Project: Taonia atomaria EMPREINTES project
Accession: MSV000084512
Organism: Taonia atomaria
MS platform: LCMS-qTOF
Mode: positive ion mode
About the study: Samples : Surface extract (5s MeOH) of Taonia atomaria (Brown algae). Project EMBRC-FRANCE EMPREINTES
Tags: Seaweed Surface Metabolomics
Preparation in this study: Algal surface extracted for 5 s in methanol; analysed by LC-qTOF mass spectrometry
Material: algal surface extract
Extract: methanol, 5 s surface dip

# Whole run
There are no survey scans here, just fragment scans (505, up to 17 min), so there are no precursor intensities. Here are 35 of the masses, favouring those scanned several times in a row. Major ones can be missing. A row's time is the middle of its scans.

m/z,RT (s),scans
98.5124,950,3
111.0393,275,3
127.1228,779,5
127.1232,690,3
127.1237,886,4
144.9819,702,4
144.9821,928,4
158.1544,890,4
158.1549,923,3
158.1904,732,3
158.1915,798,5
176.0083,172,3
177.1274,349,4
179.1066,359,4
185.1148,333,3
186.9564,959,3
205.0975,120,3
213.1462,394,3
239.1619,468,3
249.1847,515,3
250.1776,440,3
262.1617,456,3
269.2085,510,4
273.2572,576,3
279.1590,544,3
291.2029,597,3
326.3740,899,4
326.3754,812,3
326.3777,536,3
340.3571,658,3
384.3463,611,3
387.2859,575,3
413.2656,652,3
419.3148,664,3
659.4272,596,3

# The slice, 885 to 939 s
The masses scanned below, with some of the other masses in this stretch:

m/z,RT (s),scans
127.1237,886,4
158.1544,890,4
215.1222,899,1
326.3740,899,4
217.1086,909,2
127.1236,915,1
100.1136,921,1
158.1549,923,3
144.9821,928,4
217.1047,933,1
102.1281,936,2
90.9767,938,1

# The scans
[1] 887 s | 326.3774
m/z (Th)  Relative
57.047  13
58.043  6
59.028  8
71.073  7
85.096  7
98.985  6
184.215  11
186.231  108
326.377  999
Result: Tentative composition C22H48N+. A better scan would help confirm this.

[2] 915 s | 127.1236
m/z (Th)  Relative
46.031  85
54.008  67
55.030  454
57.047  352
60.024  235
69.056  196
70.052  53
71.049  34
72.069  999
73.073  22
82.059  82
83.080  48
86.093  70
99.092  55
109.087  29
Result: Tentative composition C7H15N2+. (p = 0.67).
Annotated peaks:
  99.092 = C5H11N2+ (loss of C2H4)
  55.030 = C2H3N2+ (loss of C5H12)

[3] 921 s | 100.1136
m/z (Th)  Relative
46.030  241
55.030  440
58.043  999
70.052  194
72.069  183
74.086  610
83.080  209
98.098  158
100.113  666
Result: Small ions: 98.098 C6H12N+.

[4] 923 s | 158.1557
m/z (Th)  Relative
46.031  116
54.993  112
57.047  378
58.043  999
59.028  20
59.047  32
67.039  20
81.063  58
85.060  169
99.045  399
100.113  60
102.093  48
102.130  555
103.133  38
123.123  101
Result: Small ions: 100.113 C6H14N+.

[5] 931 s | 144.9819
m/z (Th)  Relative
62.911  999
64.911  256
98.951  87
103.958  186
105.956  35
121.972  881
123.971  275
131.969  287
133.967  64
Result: Reads as inorganic or metal-containing ion. (p = 0.80)

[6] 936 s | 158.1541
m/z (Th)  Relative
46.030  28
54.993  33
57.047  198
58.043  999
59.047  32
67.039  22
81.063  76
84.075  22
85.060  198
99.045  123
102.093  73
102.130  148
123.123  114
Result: Tentative composition C9H20NO+. A better scan would help confirm this. Much of the strong signal is not assigned to this ion.

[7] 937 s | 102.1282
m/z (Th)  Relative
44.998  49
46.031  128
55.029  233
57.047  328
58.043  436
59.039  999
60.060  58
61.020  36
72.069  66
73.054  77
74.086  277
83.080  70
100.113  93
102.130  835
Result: Small ions: 100.113 C6H14N+.

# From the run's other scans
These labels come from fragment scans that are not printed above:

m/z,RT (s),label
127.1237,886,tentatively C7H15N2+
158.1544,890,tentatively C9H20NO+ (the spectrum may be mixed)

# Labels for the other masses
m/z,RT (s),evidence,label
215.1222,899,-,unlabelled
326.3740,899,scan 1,tentatively C22H48N+
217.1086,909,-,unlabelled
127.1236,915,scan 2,tentatively C7H15N2+
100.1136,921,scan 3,unlabelled
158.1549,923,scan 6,tentatively C9H20NO+ (the spectrum may be mixed)
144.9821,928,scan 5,probably an inorganic or metal-containing ion
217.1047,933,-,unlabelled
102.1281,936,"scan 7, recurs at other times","unlabelled (perhaps background, or a peak's tail)"
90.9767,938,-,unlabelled